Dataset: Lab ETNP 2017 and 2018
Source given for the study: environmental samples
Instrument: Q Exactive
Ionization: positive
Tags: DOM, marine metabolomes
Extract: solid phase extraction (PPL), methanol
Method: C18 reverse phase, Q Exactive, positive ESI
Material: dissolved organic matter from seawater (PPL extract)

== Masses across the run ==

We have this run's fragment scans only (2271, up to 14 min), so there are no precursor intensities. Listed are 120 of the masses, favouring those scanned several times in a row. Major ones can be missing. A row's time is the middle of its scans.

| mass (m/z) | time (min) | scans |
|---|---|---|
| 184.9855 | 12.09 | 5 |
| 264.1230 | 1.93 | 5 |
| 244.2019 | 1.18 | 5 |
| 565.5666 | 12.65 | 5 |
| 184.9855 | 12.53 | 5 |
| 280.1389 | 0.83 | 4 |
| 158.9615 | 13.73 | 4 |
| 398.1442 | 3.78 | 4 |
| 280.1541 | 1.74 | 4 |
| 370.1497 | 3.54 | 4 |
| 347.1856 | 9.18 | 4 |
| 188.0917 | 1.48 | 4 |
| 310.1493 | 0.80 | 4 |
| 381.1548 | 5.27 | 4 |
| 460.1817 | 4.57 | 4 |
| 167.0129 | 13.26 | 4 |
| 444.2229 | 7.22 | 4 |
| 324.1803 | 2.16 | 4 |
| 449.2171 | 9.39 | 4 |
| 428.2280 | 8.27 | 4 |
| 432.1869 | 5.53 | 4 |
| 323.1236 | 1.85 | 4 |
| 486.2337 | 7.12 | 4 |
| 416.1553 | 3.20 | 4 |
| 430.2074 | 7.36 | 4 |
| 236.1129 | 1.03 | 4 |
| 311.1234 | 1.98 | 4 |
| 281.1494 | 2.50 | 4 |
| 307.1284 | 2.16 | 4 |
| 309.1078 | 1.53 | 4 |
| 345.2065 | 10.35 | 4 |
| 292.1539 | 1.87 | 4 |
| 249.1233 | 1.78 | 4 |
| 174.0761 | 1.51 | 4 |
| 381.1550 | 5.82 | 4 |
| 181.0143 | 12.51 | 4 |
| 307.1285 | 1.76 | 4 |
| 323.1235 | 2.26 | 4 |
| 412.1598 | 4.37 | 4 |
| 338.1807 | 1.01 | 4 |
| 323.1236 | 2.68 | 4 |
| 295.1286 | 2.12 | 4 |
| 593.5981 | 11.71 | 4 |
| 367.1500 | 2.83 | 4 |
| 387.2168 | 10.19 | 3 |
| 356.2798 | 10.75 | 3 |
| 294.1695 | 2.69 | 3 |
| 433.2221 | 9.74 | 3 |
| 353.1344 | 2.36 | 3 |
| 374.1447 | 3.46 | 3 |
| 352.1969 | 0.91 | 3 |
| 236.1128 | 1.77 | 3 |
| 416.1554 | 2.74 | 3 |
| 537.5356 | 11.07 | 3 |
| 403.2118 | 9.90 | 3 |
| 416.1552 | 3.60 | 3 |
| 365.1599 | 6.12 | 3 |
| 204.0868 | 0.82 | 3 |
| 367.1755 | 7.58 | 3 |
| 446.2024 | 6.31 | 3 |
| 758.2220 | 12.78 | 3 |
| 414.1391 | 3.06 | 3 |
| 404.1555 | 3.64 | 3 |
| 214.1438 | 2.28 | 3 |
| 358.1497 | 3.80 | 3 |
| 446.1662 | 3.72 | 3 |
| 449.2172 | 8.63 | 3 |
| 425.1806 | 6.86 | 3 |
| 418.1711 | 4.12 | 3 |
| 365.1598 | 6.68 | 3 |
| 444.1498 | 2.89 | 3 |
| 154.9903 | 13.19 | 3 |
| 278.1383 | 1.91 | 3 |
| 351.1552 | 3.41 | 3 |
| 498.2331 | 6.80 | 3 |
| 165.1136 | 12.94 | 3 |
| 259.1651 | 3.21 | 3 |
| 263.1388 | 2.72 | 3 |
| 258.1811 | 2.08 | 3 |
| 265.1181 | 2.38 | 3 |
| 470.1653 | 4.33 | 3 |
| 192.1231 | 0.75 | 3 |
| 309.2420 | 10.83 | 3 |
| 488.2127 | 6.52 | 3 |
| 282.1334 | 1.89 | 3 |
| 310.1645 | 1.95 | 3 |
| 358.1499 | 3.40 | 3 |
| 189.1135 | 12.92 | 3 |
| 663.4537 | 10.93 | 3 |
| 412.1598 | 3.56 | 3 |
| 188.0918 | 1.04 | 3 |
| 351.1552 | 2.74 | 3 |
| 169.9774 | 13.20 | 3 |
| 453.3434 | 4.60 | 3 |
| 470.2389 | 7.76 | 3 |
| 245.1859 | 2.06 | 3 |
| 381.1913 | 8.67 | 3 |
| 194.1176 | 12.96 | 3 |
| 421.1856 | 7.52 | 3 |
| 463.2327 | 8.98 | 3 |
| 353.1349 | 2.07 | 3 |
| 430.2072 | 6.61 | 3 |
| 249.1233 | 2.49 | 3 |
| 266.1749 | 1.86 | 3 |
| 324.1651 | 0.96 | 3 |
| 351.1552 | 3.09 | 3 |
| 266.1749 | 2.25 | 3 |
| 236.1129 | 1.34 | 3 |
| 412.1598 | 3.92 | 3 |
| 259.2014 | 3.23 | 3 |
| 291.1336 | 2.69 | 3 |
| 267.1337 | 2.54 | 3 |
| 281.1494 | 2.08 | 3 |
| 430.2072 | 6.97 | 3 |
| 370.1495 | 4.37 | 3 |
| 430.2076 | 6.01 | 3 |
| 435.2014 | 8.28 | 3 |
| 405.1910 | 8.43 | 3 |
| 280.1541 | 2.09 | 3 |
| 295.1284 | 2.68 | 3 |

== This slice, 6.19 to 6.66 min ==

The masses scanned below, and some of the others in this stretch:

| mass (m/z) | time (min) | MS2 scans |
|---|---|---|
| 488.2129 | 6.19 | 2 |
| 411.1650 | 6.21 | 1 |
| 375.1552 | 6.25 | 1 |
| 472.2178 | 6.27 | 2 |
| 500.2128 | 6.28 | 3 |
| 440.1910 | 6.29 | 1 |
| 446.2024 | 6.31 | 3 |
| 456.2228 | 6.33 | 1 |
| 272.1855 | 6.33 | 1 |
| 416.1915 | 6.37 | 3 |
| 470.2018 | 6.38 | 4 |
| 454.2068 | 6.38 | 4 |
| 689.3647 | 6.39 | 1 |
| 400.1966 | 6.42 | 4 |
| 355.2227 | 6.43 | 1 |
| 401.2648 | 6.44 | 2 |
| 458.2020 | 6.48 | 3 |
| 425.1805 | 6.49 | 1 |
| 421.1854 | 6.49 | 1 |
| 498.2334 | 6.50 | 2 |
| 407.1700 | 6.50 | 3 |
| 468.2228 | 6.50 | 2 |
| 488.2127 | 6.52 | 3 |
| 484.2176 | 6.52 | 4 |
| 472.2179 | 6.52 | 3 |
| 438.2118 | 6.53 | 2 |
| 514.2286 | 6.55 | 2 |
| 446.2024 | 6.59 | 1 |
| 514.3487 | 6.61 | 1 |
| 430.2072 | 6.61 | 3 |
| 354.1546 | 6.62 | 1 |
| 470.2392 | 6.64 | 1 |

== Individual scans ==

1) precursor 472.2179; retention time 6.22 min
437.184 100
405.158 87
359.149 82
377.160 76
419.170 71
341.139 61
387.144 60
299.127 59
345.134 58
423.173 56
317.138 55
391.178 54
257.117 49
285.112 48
Assigned ions: 419.170 C22H27O8+, 377.160 C20H25O7+, 359.149 C20H23O6+, 341.139 C20H21O5+. The ion is C22H34NO10+.

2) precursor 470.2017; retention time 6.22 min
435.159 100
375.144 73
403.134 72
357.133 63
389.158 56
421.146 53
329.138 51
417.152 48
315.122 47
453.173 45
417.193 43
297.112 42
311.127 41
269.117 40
Fragments: 389.158 C21H25O7+, 375.144 C20H23O7+, 357.133 C20H21O6+. The ion is C22H32NO10+.

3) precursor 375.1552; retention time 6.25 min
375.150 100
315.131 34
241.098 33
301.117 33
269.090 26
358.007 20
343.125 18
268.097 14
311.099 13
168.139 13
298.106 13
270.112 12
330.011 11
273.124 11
Low-mass fragments fit 168.139 C10H18NO+. No confident formula. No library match.

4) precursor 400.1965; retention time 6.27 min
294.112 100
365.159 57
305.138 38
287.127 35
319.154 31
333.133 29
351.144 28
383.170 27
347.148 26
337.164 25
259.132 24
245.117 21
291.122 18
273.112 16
Mass differences fit NH3 to 383.170, H2O + NH3 to 365.159. Peaks explained: 365.159 C19H25O7+, 305.138 C17H21O5+. C19H30NO8+; most likely C19H26O8 as [M+NH4]+. No structure assigned.

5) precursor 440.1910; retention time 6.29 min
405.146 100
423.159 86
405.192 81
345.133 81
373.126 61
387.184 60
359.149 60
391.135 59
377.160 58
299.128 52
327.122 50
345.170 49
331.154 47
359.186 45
Assigned ions: 377.160 C20H25O7+, 359.149 C20H23O6+, 345.133 C19H21O6+. The ion is C21H30NO9+.

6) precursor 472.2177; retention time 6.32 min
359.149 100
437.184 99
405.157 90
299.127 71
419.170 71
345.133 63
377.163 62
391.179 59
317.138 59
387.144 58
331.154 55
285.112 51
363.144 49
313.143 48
Assigned product ions: 419.170 C22H27O8+, 387.144 C21H23O7+, 359.149 C20H23O6+, 345.133 C19H21O6+. The ion is C22H34NO10+.

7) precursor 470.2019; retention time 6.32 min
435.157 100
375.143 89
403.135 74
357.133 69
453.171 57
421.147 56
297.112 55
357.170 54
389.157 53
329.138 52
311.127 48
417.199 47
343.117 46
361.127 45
Fragments: 421.147 C21H25O9+, 375.143 C20H23O7+, 357.170 C21H25O5+, 357.133 C20H21O6+, 329.138 C19H21O5+, 311.127 C19H19O4+. The ion is C22H32NO10+.

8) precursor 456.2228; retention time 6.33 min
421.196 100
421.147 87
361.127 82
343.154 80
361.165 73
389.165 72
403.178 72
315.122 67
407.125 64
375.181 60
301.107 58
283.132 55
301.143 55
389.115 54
Fragments: 361.165 C20H25O6+, 361.127 C19H21O7+, 343.154 C20H23O5+. C22H34NO9+; most likely C22H30O9 as [M+NH4]+. No structure assigned.

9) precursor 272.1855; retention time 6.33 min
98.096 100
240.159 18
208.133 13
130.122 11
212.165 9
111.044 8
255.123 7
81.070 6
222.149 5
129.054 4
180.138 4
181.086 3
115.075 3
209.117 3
Mass differences fit CH4O to 240.159. Assigned product ions: 240.159 C13H22NO3+, 208.133 C12H18NO2+, 98.096 C6H12N+. C14H26NO4+; most likely C14H25NO4 as [M+H]+. No structure assigned.

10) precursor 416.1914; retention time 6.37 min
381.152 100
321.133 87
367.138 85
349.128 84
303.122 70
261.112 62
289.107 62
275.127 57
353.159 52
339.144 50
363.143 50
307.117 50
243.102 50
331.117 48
Peaks explained: 367.138 C18H23O8+, 349.128 C18H21O7+, 321.133 C17H21O6+, 303.122 C17H19O5+, 289.107 C16H17O5+, 275.127 C16H19O4+. C19H30NO9+; most likely C19H26O9 as [M+NH4]+. No structure assigned.

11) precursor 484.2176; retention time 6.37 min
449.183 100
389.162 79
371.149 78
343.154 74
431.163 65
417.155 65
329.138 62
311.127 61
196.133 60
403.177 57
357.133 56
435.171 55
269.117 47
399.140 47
Assigned product ions: 371.149 C21H23O6+, 343.154 C20H23O5+. The ion is C23H34NO10+.

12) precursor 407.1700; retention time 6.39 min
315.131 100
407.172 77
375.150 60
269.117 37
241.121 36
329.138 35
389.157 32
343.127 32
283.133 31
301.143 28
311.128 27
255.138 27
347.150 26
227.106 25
Mass differences fit C2H4O2 to 347.150, C6H12O6 to 227.106. Fragment formulas: 329.138 C19H21O5+, 301.143 C18H21O4+, 283.133 C18H19O3+, 269.117 C17H17O3+. C21H27O8+; most likely C21H26O8 as [M+H]+. No structure assigned.

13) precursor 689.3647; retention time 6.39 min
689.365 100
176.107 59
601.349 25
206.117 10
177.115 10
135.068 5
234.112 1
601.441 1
Tentative formulas, best first: C36H53N2O11+ 0.20. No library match.

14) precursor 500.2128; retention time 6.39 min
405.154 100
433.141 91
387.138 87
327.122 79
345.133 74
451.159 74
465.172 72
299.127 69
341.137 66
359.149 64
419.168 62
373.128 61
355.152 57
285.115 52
C23H34NO11+; most likely C23H30O11 as [M+NH4]+. No structure assigned. This scan alone may not settle the call.
Candidates for C23H30O11 [M+NH4]+, with the chance of each: COC(=O)C12OCC34C(CC5C(C)CC(=O)C(O)C5(C)C3C(O)C1O)OC(=O)C(OC(C)=O)C24, p=10%; C=C(C)C1CC2OC(=O)C(OC(C)=O)C3C4(C(=O)OC)OCC23C(C(O)C4O)C1(C)CC(=O)O, p=3%; none of these, p=87%

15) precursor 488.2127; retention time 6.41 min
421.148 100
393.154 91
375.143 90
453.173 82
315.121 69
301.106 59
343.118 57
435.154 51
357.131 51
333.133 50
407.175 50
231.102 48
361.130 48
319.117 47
Fragments: 421.148 C21H25O9+, 393.154 C20H25O8+, 375.143 C20H23O7+, 343.118 C19H19O6+. C22H34NO11+; most likely C22H30O11 as [M+NH4]+. No structure assigned.

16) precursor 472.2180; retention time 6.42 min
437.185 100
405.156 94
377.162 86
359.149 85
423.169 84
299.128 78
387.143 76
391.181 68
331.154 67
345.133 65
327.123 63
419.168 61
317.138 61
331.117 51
Peaks explained: 405.156 C21H25O8+, 387.143 C21H23O7+, 359.149 C20H23O6+, 331.154 C19H23O5+. C22H34NO10+; most likely C22H30O10 as [M+NH4]+. No structure assigned.

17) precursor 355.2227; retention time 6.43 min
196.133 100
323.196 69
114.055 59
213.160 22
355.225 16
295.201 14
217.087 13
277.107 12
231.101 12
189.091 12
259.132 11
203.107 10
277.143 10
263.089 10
Mass differences fit CH4O to 323.196, C2H4O2 to 295.201. Ion formula probably C18H31N2O5+. The call may need more than this one scan.

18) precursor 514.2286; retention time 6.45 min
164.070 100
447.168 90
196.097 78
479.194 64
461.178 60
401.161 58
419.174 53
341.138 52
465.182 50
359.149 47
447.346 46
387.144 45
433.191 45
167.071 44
The ion is C24H36NO11+. This scan alone may not settle the call.

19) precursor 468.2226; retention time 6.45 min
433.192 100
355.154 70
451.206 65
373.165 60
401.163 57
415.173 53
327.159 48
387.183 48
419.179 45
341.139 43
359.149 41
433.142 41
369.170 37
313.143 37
Assigned ions: 373.165 C21H25O6+, 355.154 C21H23O5+. The ion is C23H34NO9+.

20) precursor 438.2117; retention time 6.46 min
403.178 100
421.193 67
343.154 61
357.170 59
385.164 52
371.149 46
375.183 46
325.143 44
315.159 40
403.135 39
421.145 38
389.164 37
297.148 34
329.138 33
Assigned ions: 385.164 C22H25O6+, 371.149 C21H23O6+, 357.170 C21H25O5+, 343.154 C20H23O5+, 325.143 C20H21O4+, 315.159 C19H23O4+. C22H32NO8+; most likely C22H28O8 as [M+NH4]+. No structure assigned.

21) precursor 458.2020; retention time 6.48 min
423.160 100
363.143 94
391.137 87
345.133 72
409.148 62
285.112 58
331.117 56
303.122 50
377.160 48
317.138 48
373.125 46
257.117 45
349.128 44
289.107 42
Fragments: 409.148 C20H25O9+, 363.143 C19H23O7+, 345.133 C19H21O6+, 331.117 C18H19O6+. C21H32NO10+; most likely C21H28O10 as [M+NH4]+. No structure assigned.

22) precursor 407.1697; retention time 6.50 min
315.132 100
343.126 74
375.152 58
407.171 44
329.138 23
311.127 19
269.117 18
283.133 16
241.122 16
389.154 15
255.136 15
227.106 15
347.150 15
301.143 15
Mass differences fit C6H12O6 to 227.106. Assigned product ions: 329.138 C19H21O5+, 311.127 C19H19O4+, 283.133 C18H19O3+, 269.117 C17H17O3+. C21H27O8+; most likely C21H26O8 as [M+H]+. No structure assigned.

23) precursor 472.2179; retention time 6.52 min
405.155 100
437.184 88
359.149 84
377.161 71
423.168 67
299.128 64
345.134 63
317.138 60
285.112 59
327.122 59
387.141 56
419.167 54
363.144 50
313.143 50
Peaks explained: 405.155 C21H25O8+, 377.161 C20H25O7+, 359.149 C20H23O6+. The ion is C22H34NO10+.

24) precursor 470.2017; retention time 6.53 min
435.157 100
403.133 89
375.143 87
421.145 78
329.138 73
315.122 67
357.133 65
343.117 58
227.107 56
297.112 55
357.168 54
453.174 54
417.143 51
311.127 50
Mass differences fit NH3 to 453.174. Fragments: 375.143 C20H23O7+, 357.168 C21H25O5+, 357.133 C20H21O6+, 343.117 C19H19O6+, 329.138 C19H21O5+, 227.107 C15H15O2+. C22H32NO10+; most likely C22H28O10 as [M+NH4]+. No structure assigned.

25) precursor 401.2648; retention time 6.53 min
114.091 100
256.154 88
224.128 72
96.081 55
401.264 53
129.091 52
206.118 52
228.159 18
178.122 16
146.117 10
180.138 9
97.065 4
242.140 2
Assigned ions: 256.154 C13H22NO4+, 114.091 C6H12NO+. [M+H]+ of C20H36N2O6; best candidate, uncertain: COC(=O)CCCCCNC(=O)CCCCC(=O)NCCCCCC(=O)OC. Likely class: Fatty Acyls.
Candidates for C20H36N2O6 [M+H]+, with the chance of each: COC(=O)CCCCCNC(=O)CCCCC(=O)NCCCCCC(=O)OC, p=63%; none of these, p=37%

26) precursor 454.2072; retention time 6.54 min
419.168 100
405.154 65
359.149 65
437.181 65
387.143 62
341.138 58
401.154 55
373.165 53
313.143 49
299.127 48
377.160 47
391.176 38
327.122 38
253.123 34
Mass differences fit NH3 to 437.181. C22H32NO9+; most likely C22H28O9 as [M+NH4]+. No structure assigned.

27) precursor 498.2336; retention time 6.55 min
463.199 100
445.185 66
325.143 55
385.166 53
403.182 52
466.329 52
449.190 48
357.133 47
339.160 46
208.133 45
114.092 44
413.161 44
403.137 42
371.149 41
Assigned ions: 445.185 C24H29O8+, 385.166 C22H25O6+. Ion formula probably C24H36NO10+.

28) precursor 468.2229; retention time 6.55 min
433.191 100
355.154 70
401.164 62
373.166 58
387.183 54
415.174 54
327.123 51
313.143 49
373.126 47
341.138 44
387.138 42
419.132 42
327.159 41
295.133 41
Assigned ions: 415.174 C23H27O7+, 373.166 C21H25O6+, 355.154 C21H23O5+. The ion is C23H34NO9+.

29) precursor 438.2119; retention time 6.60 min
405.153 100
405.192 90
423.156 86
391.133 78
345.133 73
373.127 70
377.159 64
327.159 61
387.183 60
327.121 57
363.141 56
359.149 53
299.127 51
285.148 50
C22H32NO8+; most likely C22H28O8 as [M+NH4]+. No structure assigned. This scan alone may not settle the call.

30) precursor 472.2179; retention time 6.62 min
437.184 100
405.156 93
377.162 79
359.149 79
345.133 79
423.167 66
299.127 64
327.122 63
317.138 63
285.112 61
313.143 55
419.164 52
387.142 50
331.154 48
Fragments: 423.167 C21H27O9+, 405.156 C21H25O8+, 359.149 C20H23O6+, 345.133 C19H21O6+, 327.122 C19H19O5+, 313.143 C19H21O4+. C22H34NO10+; most likely C22H30O10 as [M+NH4]+. No structure assigned.

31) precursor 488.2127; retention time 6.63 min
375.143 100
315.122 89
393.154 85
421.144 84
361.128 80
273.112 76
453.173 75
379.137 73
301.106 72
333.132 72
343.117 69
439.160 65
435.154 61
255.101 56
Ion formula probably C22H34NO11+.

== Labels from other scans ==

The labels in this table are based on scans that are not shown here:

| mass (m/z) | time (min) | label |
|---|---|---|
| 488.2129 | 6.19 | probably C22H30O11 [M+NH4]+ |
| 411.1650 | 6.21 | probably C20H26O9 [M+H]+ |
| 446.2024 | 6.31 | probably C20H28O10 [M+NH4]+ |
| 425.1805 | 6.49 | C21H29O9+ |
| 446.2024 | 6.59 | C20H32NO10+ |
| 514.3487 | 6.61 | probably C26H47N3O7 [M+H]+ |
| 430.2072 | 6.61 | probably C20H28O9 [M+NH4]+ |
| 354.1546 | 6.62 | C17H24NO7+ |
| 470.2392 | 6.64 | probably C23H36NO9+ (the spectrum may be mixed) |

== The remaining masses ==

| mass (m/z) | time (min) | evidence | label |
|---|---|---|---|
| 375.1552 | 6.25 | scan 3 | unassigned |
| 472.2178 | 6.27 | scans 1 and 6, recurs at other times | C22H34NO10+ (perhaps background, or a peak's tail) |
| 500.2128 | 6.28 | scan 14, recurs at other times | probably C23H30O11 [M+NH4]+ (perhaps background, or a peak's tail) |
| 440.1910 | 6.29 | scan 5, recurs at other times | C21H30NO9+ (perhaps background, or a peak's tail) |
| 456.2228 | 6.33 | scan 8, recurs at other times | probably C22H30O9 [M+NH4]+ (perhaps background, or a peak's tail) |
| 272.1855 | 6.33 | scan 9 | probably C14H25NO4 [M+H]+ |
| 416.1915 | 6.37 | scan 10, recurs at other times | probably C19H26O9 [M+NH4]+ (perhaps background, or a peak's tail) |
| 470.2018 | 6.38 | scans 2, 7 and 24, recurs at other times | probably C22H28O10 [M+NH4]+ (perhaps background, or a peak's tail) |
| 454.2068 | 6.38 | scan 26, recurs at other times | probably C22H28O9 [M+NH4]+ (perhaps background, or a peak's tail) |
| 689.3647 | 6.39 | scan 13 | unassigned |
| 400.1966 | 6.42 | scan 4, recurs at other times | probably C19H26O8 [M+NH4]+ (perhaps background, or a peak's tail) |
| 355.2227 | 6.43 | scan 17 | tentatively C18H31N2O5+ |
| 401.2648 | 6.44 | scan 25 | tentatively COC(=O)CCCCCNC(=O)CCCCC(=O)NCCCCCC(=O)OC, C20H36N2O6 [M+H]+, usually a lab contaminant |
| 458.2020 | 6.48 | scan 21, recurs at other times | probably C21H28O10 [M+NH4]+ (perhaps background, or a peak's tail) |
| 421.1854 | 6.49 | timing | probably [M+H]+ of the molecule that gives 438.2118 (C22H28O8) |
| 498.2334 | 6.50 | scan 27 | tentatively C24H36NO10+ |
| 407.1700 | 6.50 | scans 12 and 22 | probably C21H26O8 [M+H]+ |
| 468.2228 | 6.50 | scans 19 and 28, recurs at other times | probably C23H34NO9+ (perhaps background, or a peak's tail) |
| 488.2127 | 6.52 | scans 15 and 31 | probably C22H30O11 [M+NH4]+ |
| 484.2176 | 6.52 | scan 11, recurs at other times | probably C23H34NO10+ (perhaps background, or a peak's tail) |
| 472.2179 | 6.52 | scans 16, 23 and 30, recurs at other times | probably C22H30O10 [M+NH4]+ (perhaps background, or a peak's tail) |
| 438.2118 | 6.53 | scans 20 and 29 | probably C22H28O8 [M+NH4]+ |
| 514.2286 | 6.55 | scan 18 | probably C24H36NO11+ |

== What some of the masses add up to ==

- At 6.53 min, 2 masses probably come from one molecule, C22H28O8: 438.2118 [M+NH4]+ and 421.1854 [M+H]+.